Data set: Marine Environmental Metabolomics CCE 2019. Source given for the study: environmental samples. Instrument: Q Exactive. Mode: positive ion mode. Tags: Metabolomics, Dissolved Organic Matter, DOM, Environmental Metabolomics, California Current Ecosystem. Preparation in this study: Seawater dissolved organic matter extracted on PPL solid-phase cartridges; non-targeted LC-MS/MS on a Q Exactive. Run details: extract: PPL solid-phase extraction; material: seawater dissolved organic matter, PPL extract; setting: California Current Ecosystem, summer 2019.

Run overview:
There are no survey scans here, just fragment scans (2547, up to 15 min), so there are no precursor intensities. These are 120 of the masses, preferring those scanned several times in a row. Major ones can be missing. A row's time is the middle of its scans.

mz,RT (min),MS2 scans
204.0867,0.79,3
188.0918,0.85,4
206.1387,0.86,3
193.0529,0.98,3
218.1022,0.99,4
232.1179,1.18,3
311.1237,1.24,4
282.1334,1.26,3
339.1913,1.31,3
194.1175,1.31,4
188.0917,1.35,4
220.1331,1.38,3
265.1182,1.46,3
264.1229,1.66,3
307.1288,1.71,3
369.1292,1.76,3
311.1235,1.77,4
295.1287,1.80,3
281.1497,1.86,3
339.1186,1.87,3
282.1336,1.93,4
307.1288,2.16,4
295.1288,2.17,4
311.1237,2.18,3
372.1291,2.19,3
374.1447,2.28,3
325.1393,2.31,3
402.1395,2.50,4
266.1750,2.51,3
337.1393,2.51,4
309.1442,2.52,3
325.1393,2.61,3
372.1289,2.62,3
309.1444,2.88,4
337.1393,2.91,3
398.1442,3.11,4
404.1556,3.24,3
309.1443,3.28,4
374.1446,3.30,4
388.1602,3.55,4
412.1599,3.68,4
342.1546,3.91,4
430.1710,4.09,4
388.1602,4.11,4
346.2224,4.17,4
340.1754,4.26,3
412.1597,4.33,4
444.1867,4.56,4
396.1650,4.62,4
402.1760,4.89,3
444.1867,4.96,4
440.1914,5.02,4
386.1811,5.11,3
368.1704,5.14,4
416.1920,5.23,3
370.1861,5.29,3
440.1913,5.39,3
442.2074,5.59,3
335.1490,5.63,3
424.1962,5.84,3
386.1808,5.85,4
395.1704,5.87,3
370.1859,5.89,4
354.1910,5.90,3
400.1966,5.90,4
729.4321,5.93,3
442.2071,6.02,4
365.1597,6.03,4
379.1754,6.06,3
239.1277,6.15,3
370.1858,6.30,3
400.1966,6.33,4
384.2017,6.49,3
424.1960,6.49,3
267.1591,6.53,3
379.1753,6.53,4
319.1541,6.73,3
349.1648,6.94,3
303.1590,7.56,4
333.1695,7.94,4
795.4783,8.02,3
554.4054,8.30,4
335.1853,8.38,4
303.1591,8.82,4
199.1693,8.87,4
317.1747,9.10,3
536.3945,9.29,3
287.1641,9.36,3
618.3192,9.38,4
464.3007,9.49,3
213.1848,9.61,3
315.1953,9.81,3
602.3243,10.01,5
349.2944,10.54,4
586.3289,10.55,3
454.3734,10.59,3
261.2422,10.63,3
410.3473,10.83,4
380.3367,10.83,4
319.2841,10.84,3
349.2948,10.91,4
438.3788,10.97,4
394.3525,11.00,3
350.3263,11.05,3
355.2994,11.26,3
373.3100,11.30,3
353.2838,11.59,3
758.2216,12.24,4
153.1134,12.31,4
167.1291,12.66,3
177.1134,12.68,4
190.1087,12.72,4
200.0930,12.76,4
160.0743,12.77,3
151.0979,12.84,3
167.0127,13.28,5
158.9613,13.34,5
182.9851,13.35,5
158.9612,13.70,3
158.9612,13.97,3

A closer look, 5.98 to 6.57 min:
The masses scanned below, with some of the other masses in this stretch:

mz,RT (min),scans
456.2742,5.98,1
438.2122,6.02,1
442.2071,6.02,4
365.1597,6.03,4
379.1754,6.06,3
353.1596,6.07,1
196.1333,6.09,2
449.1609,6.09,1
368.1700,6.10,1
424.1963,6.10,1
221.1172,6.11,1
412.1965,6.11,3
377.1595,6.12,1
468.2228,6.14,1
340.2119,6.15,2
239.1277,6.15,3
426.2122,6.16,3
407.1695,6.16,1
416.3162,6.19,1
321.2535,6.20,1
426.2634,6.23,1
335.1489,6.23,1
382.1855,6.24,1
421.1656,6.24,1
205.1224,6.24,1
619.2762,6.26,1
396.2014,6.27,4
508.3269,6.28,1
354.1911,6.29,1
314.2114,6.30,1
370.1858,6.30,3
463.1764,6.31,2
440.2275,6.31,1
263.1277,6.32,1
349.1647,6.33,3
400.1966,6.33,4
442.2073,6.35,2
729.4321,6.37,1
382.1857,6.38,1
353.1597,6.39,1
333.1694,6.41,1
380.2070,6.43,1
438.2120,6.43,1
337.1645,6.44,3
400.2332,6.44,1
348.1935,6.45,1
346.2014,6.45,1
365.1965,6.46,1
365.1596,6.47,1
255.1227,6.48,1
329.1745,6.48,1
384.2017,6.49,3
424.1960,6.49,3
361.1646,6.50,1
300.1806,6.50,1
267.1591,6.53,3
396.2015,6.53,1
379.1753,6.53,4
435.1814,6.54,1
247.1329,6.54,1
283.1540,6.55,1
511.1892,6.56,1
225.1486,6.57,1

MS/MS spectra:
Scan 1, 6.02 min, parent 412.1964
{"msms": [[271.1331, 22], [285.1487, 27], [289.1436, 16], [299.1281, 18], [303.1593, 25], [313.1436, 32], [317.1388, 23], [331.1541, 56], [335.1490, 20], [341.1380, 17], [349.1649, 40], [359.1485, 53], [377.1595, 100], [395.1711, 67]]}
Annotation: C20H30NO8+; most likely C20H26O8 as [M+NH4]+. No structure assigned.
Peaks:
- 271.1331 C17H19O3+
- 285.1487 C18H21O3+
- 289.1436 C17H21O4+
- 299.1281 C18H19O4+
- 303.1593 C18H23O4+
- 313.1436 C19H21O4+
- 317.1388 C18H21O5+
- 331.1541 C19H23O5+
- 335.1490 C18H23O6+
- 349.1649 C19H25O6+
- 377.1595 C20H25O7+
- 395.1711 C20H27O8+

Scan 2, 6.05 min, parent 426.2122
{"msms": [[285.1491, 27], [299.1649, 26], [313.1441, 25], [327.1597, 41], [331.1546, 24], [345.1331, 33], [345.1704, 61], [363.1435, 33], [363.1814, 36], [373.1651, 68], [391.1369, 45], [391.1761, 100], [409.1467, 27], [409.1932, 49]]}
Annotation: C21H32NO8+; most likely C21H28O8 as [M+NH4]+. No structure assigned.
Peaks:
- 285.1491 C18H21O3+
- 299.1649 C19H23O3+
- 313.1441 C19H21O4+
- 327.1597 C20H23O4+
- 331.1546 C19H23O5+
- 345.1331 C19H21O6+
- 345.1704 C20H25O5+
- 363.1814 C20H27O6+
- 373.1651 C21H25O6+
- 391.1761 C21H27O7+

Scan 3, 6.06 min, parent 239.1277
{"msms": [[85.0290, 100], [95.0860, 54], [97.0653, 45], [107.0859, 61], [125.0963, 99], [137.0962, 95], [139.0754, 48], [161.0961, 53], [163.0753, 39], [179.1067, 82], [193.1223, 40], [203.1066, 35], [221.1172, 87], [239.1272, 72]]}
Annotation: C13H19O4+; most likely C13H18O4 as [M+H]+. No structure assigned.
Peaks:
- 85.0290 C4H5O2+
- 95.0860 C7H11+
- 97.0653 C6H9O+
- 107.0859 C8H11+
- 125.0963 C8H13O+
- 137.0962 C9H13O+
- 139.0754 C8H11O2+
- 161.0961 C11H13O+
- 163.0753 C10H11O2+
- 179.1067 C11H15O2+
- 193.1223 C12H17O2+
- 203.1066 C13H15O2+
- 221.1172 C13H17O3+
- 239.1272 C13H19O4+ (precursor)

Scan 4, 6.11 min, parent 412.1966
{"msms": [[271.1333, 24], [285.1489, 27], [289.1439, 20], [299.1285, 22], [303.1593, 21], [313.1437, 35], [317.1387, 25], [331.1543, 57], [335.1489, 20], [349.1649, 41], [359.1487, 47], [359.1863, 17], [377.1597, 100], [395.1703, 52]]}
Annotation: C20H30NO8+; most likely C20H26O8 as [M+NH4]+. No structure assigned.
Peaks:
- 271.1333 C17H19O3+
- 285.1489 C18H21O3+
- 289.1439 C17H21O4+
- 299.1285 C18H19O4+
- 303.1593 C18H23O4+
- 313.1437 C19H21O4+
- 317.1387 C18H21O5+
- 331.1543 C19H23O5+
- 335.1489 C18H23O6+
- 349.1649 C19H25O6+
- 359.1487 C20H23O6+
- 377.1597 C20H25O7+
- 395.1703 C20H27O8+

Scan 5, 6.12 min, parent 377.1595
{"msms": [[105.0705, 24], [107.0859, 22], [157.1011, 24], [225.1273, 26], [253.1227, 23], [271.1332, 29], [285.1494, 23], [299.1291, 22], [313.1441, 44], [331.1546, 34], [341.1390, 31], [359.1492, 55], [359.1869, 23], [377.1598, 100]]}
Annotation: Ion formula C20H25O7+; adduct and structure open.
Peaks:
- 105.0705 C8H9+
- 107.0859 C8H11+
- 157.1011 C12H13+
- 225.1273 C16H17O+
- 253.1227 C17H17O2+
- 271.1332 C17H19O3+
- 285.1494 C18H21O3+
- 299.1291 C18H19O4+
- 313.1441 C19H21O4+
- 331.1546 C19H23O5+
- 341.1390 C20H21O5+
- 359.1492 C20H23O6+
- 377.1598 C20H25O7+ (precursor)

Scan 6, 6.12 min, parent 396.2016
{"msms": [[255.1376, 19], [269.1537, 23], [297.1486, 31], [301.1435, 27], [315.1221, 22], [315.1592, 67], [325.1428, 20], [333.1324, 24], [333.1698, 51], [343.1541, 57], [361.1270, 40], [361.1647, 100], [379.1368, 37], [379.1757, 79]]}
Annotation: C20H30NO7+; most likely C20H26O7 as [M+NH4]+. No structure assigned.
Peaks:
- 269.1537 C18H21O2+
- 297.1486 C19H21O3+
- 301.1435 C18H21O4+
- 315.1592 C19H23O4+
- 333.1698 C19H25O5+
- 343.1541 C20H23O5+
- 361.1647 C20H25O6+
- 379.1757 C20H27O7+

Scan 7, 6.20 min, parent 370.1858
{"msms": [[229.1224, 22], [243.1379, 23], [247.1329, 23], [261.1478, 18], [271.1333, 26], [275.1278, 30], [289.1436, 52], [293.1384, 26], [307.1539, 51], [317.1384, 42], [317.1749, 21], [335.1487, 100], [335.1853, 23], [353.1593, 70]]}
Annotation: C18H28NO7+; most likely C18H24O7 as [M+NH4]+. No structure assigned.
Peaks:
- 229.1224 C15H17O2+
- 243.1379 C16H19O2+
- 247.1329 C15H19O3+
- 271.1333 C17H19O3+
- 275.1278 C16H19O4+
- 289.1436 C17H21O4+
- 293.1384 C16H21O5+
- 307.1539 C17H23O5+
- 317.1384 C18H21O5+
- 335.1487 C18H23O6+
- 353.1593 C18H25O7+

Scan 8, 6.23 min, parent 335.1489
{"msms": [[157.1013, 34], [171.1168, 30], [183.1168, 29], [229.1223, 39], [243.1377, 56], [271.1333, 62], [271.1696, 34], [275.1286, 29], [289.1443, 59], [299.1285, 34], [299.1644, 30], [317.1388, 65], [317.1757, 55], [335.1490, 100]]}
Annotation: Appears at about the same time as scan 7, and the two masses fit one molecule, C18H24O7, as [M+NH4]+ there and [M+H-H2O]+ here. So this ion is probably C18H23O6+.
Peaks:
- 157.1013 C12H13+
- 171.1168 C13H15+
- 183.1168 C14H15+
- 229.1223 C15H17O2+
- 243.1377 C16H19O2+
- 271.1333 C17H19O3+
- 275.1286 C16H19O4+
- 289.1443 C17H21O4+
- 299.1285 C18H19O4+
- 317.1388 C18H21O5+
- 335.1490 C18H23O6+ (precursor)

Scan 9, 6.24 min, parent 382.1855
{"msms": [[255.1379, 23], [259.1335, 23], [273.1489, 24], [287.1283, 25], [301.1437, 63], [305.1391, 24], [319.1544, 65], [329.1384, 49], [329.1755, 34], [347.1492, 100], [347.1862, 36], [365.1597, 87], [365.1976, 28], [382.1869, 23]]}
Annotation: C19H28NO7+; most likely C19H24O7 as [M+NH4]+. No structure assigned.
Peaks:
- 255.1379 C17H19O2+
- 259.1335 C16H19O3+
- 273.1489 C17H21O3+
- 287.1283 C17H19O4+
- 301.1437 C18H21O4+
- 305.1391 C17H21O5+
- 319.1544 C18H23O5+
- 329.1384 C19H21O5+
- 347.1492 C19H23O6+
- 365.1597 C19H25O7+
- 382.1869 C19H28NO7+ (precursor)

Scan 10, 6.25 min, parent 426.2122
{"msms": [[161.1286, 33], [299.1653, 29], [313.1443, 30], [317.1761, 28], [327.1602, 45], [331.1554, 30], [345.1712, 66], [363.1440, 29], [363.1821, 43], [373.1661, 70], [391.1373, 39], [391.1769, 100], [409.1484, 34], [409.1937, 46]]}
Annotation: C21H32NO8+; most likely C21H28O8 as [M+NH4]+. No structure assigned.
Peaks:
- 299.1653 C19H23O3+
- 313.1443 C19H21O4+
- 317.1761 C19H25O4+
- 327.1602 C20H23O4+
- 331.1554 C19H23O5+
- 345.1712 C20H25O5+
- 363.1440 C19H23O7+
- 363.1821 C20H27O6+
- 373.1661 C21H25O6+
- 391.1769 C21H27O7+

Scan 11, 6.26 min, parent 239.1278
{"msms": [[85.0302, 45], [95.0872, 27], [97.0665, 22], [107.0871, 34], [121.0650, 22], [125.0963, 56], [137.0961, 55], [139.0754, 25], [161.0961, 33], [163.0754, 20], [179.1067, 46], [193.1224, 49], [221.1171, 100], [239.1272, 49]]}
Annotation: C13H19O4+; most likely C13H18O4 as [M+H]+. No structure assigned.
Peaks:
- 121.0650 C8H9O+
- 125.0963 C8H13O+
- 137.0961 C9H13O+
- 139.0754 C8H11O2+
- 161.0961 C11H13O+
- 163.0754 C10H11O2+
- 179.1067 C11H15O2+
- 193.1224 C12H17O2+
- 221.1171 C13H17O3+
- 239.1272 C13H19O4+ (precursor)

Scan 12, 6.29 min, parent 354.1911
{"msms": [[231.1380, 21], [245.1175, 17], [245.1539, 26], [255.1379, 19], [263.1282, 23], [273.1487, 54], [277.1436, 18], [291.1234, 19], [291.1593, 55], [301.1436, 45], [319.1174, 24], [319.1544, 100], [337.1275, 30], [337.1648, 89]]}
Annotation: C18H28NO6+; most likely C18H24O6 as [M+NH4]+. No structure assigned.
Peaks:
- 231.1380 C15H19O2+
- 245.1175 C15H17O3+
- 245.1539 C16H21O2+
- 255.1379 C17H19O2+
- 263.1282 C15H19O4+
- 273.1487 C17H21O3+
- 277.1436 C16H21O4+
- 291.1234 C16H19O5+
- 291.1593 C17H23O4+
- 301.1436 C18H21O4+
- 319.1544 C18H23O5+
- 337.1648 C18H25O6+

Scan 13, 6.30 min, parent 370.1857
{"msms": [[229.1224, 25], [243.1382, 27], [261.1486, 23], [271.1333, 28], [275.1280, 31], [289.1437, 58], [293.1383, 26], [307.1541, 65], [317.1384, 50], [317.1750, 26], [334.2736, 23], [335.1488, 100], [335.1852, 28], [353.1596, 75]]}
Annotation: C18H28NO7+; most likely C18H24O7 as [M+NH4]+. No structure assigned.
Peaks:
- 229.1224 C15H17O2+
- 243.1382 C16H19O2+
- 261.1486 C16H21O3+
- 271.1333 C17H19O3+
- 275.1280 C16H19O4+
- 289.1437 C17H21O4+
- 293.1383 C16H21O5+
- 307.1541 C17H23O5+
- 317.1384 C18H21O5+
- 335.1488 C18H23O6+
- 353.1596 C18H25O7+

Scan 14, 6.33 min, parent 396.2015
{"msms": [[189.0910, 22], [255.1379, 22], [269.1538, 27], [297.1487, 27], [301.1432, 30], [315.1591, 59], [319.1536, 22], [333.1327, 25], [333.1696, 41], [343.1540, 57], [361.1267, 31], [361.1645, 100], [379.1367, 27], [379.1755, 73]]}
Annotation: C20H30NO7+; most likely C20H26O7 as [M+NH4]+. No structure assigned.
Peaks:
- 189.0910 C12H13O2+
- 255.1379 C17H19O2+
- 269.1538 C18H21O2+
- 297.1487 C19H21O3+
- 315.1591 C19H23O4+
- 333.1696 C19H25O5+
- 343.1540 C20H23O5+
- 361.1645 C20H25O6+
- 379.1755 C20H27O7+

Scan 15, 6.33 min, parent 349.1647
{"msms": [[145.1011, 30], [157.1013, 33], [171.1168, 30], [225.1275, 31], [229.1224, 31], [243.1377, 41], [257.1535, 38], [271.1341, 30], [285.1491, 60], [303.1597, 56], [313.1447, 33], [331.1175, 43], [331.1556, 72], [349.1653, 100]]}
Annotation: Ion formula C19H25O6+; adduct and structure open.
Peaks:
- 157.1013 C12H13+
- 171.1168 C13H15+
- 225.1275 C16H17O+
- 229.1224 C15H17O2+
- 243.1377 C16H19O2+
- 257.1535 C17H21O2+
- 271.1341 C17H19O3+
- 285.1491 C18H21O3+
- 303.1597 C18H23O4+
- 313.1447 C19H21O4+
- 331.1556 C19H23O5+
- 349.1653 C19H25O6+ (precursor)

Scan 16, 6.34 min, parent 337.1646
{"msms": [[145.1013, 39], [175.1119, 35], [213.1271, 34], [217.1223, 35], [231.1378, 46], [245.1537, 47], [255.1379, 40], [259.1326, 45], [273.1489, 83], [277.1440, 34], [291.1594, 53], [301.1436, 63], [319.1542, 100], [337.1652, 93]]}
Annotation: Ion formula C18H25O6+; adduct and structure open.
Peaks:
- 175.1119 C12H15O+
- 213.1271 C15H17O+
- 217.1223 C14H17O2+
- 231.1378 C15H19O2+
- 245.1537 C16H21O2+
- 255.1379 C17H19O2+
- 259.1326 C16H19O3+
- 273.1489 C17H21O3+
- 277.1440 C16H21O4+
- 291.1594 C17H23O4+
- 301.1436 C18H21O4+
- 319.1542 C18H23O5+
- 337.1652 C18H25O6+ (precursor)

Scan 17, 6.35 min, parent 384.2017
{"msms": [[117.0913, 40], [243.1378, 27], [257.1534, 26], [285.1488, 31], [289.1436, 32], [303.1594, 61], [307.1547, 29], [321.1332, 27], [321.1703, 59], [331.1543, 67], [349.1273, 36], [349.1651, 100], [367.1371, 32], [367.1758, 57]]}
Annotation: C19H30NO7+; most likely C19H26O7 as [M+NH4]+. No structure assigned.
Peaks:
- 117.0913 C6H13O2+
- 243.1378 C16H19O2+
- 257.1534 C17H21O2+
- 285.1488 C18H21O3+
- 289.1436 C17H21O4+
- 303.1594 C18H23O4+
- 307.1547 C17H23O5+
- 321.1332 C17H21O6+
- 321.1703 C18H25O5+
- 331.1543 C19H23O5+
- 349.1651 C19H25O6+
- 367.1758 C19H27O7+

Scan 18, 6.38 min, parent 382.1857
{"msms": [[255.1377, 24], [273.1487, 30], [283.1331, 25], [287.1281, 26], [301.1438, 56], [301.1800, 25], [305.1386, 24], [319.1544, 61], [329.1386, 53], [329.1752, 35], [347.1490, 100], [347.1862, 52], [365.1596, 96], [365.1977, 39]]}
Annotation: C19H28NO7+; most likely C19H24O7 as [M+NH4]+. No structure assigned.
Peaks:
- 255.1377 C17H19O2+
- 273.1487 C17H21O3+
- 283.1331 C18H19O3+
- 287.1281 C17H19O4+
- 301.1438 C18H21O4+
- 305.1386 C17H21O5+
- 319.1544 C18H23O5+
- 329.1386 C19H21O5+
- 347.1490 C19H23O6+
- 365.1596 C19H25O7+

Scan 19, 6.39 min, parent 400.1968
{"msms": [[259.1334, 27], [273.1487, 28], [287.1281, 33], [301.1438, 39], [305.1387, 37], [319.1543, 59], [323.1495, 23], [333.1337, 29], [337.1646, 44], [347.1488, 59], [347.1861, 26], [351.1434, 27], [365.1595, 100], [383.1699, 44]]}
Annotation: C19H30NO8+; most likely C19H26O8 as [M+NH4]+. No structure assigned.
Peaks:
- 259.1334 C16H19O3+
- 273.1487 C17H21O3+
- 287.1281 C17H19O4+
- 301.1438 C18H21O4+
- 305.1387 C17H21O5+
- 319.1543 C18H23O5+
- 323.1495 C17H23O6+
- 333.1337 C18H21O6+
- 337.1646 C18H25O6+
- 347.1488 C19H23O6+
- 365.1595 C19H25O7+
- 383.1699 C19H27O8+

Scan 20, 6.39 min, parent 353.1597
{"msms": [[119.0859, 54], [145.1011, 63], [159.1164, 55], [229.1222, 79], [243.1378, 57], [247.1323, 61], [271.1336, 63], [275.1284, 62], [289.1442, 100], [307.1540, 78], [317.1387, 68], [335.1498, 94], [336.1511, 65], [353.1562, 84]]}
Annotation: Ion formula C18H25O7+; adduct and structure open.
Peaks:
- 119.0859 C9H11+
- 159.1164 C12H15+
- 229.1222 C15H17O2+
- 243.1378 C16H19O2+
- 271.1336 C17H19O3+
- 275.1284 C16H19O4+
- 289.1442 C17H21O4+
- 307.1540 C17H23O5+
- 317.1387 C18H21O5+
- 335.1498 C18H23O6+

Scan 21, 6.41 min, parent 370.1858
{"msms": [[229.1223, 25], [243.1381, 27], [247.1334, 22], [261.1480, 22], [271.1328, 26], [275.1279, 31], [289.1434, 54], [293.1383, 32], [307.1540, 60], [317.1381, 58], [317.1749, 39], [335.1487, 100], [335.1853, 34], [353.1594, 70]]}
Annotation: C18H28NO7+; most likely C18H24O7 as [M+NH4]+. No structure assigned.
Peaks:
- 229.1223 C15H17O2+
- 243.1381 C16H19O2+
- 247.1334 C15H19O3+
- 271.1328 C17H19O3+
- 275.1279 C16H19O4+
- 289.1434 C17H21O4+
- 293.1383 C16H21O5+
- 307.1540 C17H23O5+
- 317.1381 C18H21O5+
- 335.1487 C18H23O6+
- 353.1594 C18H25O7+

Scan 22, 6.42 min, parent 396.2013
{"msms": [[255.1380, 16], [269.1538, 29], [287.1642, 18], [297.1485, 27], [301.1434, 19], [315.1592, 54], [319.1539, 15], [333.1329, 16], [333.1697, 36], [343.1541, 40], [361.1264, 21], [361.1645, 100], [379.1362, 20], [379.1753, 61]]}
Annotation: C20H30NO7+; most likely C20H26O7 as [M+NH4]+. No structure assigned.
Peaks:
- 255.1380 C17H19O2+
- 269.1538 C18H21O2+
- 287.1642 C18H23O3+
- 297.1485 C19H21O3+
- 301.1434 C18H21O4+
- 315.1592 C19H23O4+
- 319.1539 C18H23O5+
- 333.1697 C19H25O5+
- 343.1541 C20H23O5+
- 361.1645 C20H25O6+
- 379.1753 C20H27O7+

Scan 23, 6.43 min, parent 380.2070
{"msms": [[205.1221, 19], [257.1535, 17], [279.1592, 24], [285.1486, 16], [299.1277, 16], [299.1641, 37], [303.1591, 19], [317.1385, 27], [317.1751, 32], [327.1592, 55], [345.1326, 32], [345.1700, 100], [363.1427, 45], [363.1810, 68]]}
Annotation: C20H30NO6+; most likely C20H26O6 as [M+NH4]+. No structure assigned.
Peaks:
- 205.1221 C13H17O2+
- 257.1535 C17H21O2+
- 279.1592 C16H23O4+
- 285.1486 C18H21O3+
- 299.1277 C18H19O4+
- 299.1641 C19H23O3+
- 303.1591 C18H23O4+
- 317.1385 C18H21O5+
- 317.1751 C19H25O4+
- 327.1592 C20H23O4+
- 345.1700 C20H25O5+
- 363.1810 C20H27O6+

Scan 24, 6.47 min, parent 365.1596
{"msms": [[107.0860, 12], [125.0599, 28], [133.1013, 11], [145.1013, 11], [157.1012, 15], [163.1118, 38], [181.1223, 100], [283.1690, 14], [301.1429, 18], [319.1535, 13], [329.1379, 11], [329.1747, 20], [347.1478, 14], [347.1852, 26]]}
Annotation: Ion formula C19H25O7+; adduct and structure open.
Peaks:
- 107.0860 C8H11+
- 125.0599 C7H9O2+
- 157.1012 C12H13+
- 163.1118 C11H15O+
- 181.1223 C11H17O2+

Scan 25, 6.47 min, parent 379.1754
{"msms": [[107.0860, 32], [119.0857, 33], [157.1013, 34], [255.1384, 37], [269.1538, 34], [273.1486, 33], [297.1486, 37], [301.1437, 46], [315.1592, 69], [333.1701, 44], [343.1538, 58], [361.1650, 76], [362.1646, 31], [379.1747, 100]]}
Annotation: Ion formula C20H27O7+; adduct and structure open.
Peaks:
- 107.0860 C8H11+
- 119.0857 C9H11+
- 157.1013 C12H13+
- 255.1384 C17H19O2+
- 269.1538 C18H21O2+
- 273.1486 C17H21O3+
- 297.1486 C19H21O3+
- 301.1437 C18H21O4+
- 315.1592 C19H23O4+
- 333.1701 C19H25O5+
- 343.1538 C20H23O5+
- 361.1650 C20H25O6+
- 379.1747 C20H27O7+ (precursor)

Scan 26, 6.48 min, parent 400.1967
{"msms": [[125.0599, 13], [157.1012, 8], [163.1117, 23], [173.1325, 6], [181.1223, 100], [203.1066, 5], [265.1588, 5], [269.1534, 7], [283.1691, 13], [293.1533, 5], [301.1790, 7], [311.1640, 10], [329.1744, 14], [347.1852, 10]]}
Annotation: C19H30NO8+; most likely C19H26O8 as [M+NH4]+. No structure assigned.
Peaks:
- 125.0599 C7H9O2+
- 157.1012 C12H13+
- 163.1117 C11H15O+
- 173.1325 C13H17+
- 181.1223 C11H17O2+
- 203.1066 C13H15O2+
- 269.1534 C18H21O2+

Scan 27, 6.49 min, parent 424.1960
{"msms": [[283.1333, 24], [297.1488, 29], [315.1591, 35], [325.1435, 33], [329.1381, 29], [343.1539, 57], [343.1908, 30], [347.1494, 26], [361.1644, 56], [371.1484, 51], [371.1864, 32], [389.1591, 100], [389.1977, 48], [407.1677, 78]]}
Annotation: C21H30NO8+; most likely C21H26O8 as [M+NH4]+. No structure assigned.
Peaks:
- 283.1333 C18H19O3+
- 297.1488 C19H21O3+
- 315.1591 C19H23O4+
- 325.1435 C20H21O4+
- 329.1381 C19H21O5+
- 343.1539 C20H23O5+
- 347.1494 C19H23O6+
- 361.1644 C20H25O6+
- 389.1591 C21H25O7+

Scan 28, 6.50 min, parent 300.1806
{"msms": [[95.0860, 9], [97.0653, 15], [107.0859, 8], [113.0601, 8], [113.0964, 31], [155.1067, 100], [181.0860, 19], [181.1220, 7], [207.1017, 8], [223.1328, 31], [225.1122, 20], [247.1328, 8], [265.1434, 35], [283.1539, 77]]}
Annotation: C15H26NO5+; most likely C15H22O5 as [M+NH4]+. No structure assigned.
Peaks:
- 95.0860 C7H11+
- 97.0653 C6H9O+
- 107.0859 C8H11+
- 113.0601 C6H9O2+
- 113.0964 C7H13O+
- 155.1067 C9H15O2+
- 181.0860 C10H13O3+
- 181.1220 C11H17O2+
- 207.1017 C12H15O3+
- 223.1328 C13H19O3+
- 225.1122 C12H17O4+
- 247.1328 C15H19O3+
- 265.1434 C15H21O4+
- 283.1539 C15H23O5+

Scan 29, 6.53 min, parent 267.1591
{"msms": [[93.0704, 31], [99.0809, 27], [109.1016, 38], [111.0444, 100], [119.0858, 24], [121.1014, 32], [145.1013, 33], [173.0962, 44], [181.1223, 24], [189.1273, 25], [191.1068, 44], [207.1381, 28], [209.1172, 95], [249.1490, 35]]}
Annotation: Ion formula C15H23O4+; adduct and structure open.
Peaks:
- 93.0704 C7H9+
- 99.0809 C6H11O+
- 109.1016 C8H13+
- 111.0444 C6H7O2+
- 119.0858 C9H11+
- 173.0962 C12H13O+
- 181.1223 C11H17O2+
- 189.1273 C13H17O+
- 191.1068 C12H15O2+
- 207.1381 C13H19O2+
- 209.1172 C12H17O3+
- 249.1490 C15H21O3+

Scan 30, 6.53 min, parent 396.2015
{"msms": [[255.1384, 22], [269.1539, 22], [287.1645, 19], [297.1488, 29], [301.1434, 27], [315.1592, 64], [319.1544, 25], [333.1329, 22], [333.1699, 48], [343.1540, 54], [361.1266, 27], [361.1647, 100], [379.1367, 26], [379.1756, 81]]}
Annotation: C20H30NO7+; most likely C20H26O7 as [M+NH4]+. No structure assigned.
Peaks:
- 255.1384 C17H19O2+
- 269.1539 C18H21O2+
- 287.1645 C18H23O3+
- 297.1488 C19H21O3+
- 301.1434 C18H21O4+
- 315.1592 C19H23O4+
- 319.1544 C18H23O5+
- 333.1699 C19H25O5+
- 343.1540 C20H23O5+
- 361.1647 C20H25O6+
- 379.1756 C20H27O7+

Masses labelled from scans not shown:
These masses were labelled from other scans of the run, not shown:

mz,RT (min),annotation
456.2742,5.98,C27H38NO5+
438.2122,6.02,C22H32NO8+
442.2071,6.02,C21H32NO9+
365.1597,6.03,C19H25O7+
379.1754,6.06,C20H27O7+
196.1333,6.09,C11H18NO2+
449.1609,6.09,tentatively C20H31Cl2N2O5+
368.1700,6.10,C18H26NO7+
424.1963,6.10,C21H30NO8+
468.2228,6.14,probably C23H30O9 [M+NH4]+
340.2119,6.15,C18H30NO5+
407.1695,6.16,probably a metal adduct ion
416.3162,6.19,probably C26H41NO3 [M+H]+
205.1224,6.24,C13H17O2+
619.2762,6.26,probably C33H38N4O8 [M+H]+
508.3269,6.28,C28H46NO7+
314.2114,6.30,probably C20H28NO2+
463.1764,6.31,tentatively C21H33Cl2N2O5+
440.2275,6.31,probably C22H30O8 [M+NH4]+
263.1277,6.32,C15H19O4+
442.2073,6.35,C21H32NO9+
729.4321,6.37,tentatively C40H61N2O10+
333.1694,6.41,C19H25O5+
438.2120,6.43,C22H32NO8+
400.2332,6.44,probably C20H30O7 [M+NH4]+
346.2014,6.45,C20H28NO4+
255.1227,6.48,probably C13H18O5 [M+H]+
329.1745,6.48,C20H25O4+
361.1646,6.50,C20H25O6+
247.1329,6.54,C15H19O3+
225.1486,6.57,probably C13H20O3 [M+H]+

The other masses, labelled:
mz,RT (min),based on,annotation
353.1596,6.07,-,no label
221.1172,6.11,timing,probably [M+H-H2O]+ of the molecule that gives 239.1277 (C13H18O4)
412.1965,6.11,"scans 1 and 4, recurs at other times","probably C20H26O8 [M+NH4]+ (perhaps background, or a peak's tail)"
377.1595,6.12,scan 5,C20H25O7+
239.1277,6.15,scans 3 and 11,probably C13H18O4 [M+H]+
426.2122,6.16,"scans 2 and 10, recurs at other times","probably C21H28O8 [M+NH4]+ (perhaps background, or a peak's tail)"
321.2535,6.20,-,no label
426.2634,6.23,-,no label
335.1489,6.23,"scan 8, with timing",probably [M+H-H2O]+ of the molecule that gives 370.1858 (C18H24O7)
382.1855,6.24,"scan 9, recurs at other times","probably C19H24O7 [M+NH4]+ (perhaps background, or a peak's tail)"
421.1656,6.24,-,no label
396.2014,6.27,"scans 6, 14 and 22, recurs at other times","probably C20H26O7 [M+NH4]+ (perhaps background, or a peak's tail)"
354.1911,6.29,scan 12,probably C18H24O6 [M+NH4]+
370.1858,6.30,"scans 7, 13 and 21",probably C18H24O7 [M+NH4]+
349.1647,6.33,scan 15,C19H25O6+
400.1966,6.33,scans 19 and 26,probably C19H26O8 [M+NH4]+
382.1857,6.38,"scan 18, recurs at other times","probably C19H24O7 [M+NH4]+ (perhaps background, or a peak's tail)"
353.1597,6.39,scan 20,C18H25O7+
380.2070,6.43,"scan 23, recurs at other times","probably C20H26O6 [M+NH4]+ (perhaps background, or a peak's tail)"
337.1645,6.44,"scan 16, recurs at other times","C18H25O6+ (perhaps background, or a peak's tail)"
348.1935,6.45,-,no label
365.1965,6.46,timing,probably [M+H-H2O]+ of the molecule that gives 400.2332 (C20H30O7)
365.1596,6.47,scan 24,C19H25O7+
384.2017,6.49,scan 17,probably C19H26O7 [M+NH4]+
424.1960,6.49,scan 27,probably C21H26O8 [M+NH4]+
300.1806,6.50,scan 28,probably C15H22O5 [M+NH4]+
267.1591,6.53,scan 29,C15H23O4+
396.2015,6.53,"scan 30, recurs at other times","probably C20H26O7 [M+NH4]+ (perhaps background, or a peak's tail)"
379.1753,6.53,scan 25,C20H27O7+
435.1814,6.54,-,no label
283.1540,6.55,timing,probably [M+H]+ of the molecule that gives 300.1806 (C15H22O5)
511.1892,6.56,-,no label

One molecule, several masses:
- At 6.15 min, 2 masses probably come from one molecule, C13H18O4: 239.1277 [M+H]+ and 221.1172 [M+H-H2O]+.
- At 6.30 min, 2 masses probably come from one molecule, C18H24O7: 370.1858 [M+NH4]+ and 335.1489 [M+H-H2O]+.
- At 6.44 min, 2 masses probably come from one molecule, C20H30O7: 400.2332 [M+NH4]+ and 365.1965 [M+H-H2O]+.
- At 6.50 min, 2 masses probably come from one molecule, C15H22O5: 300.1806 [M+NH4]+ and 283.1540 [M+H]+.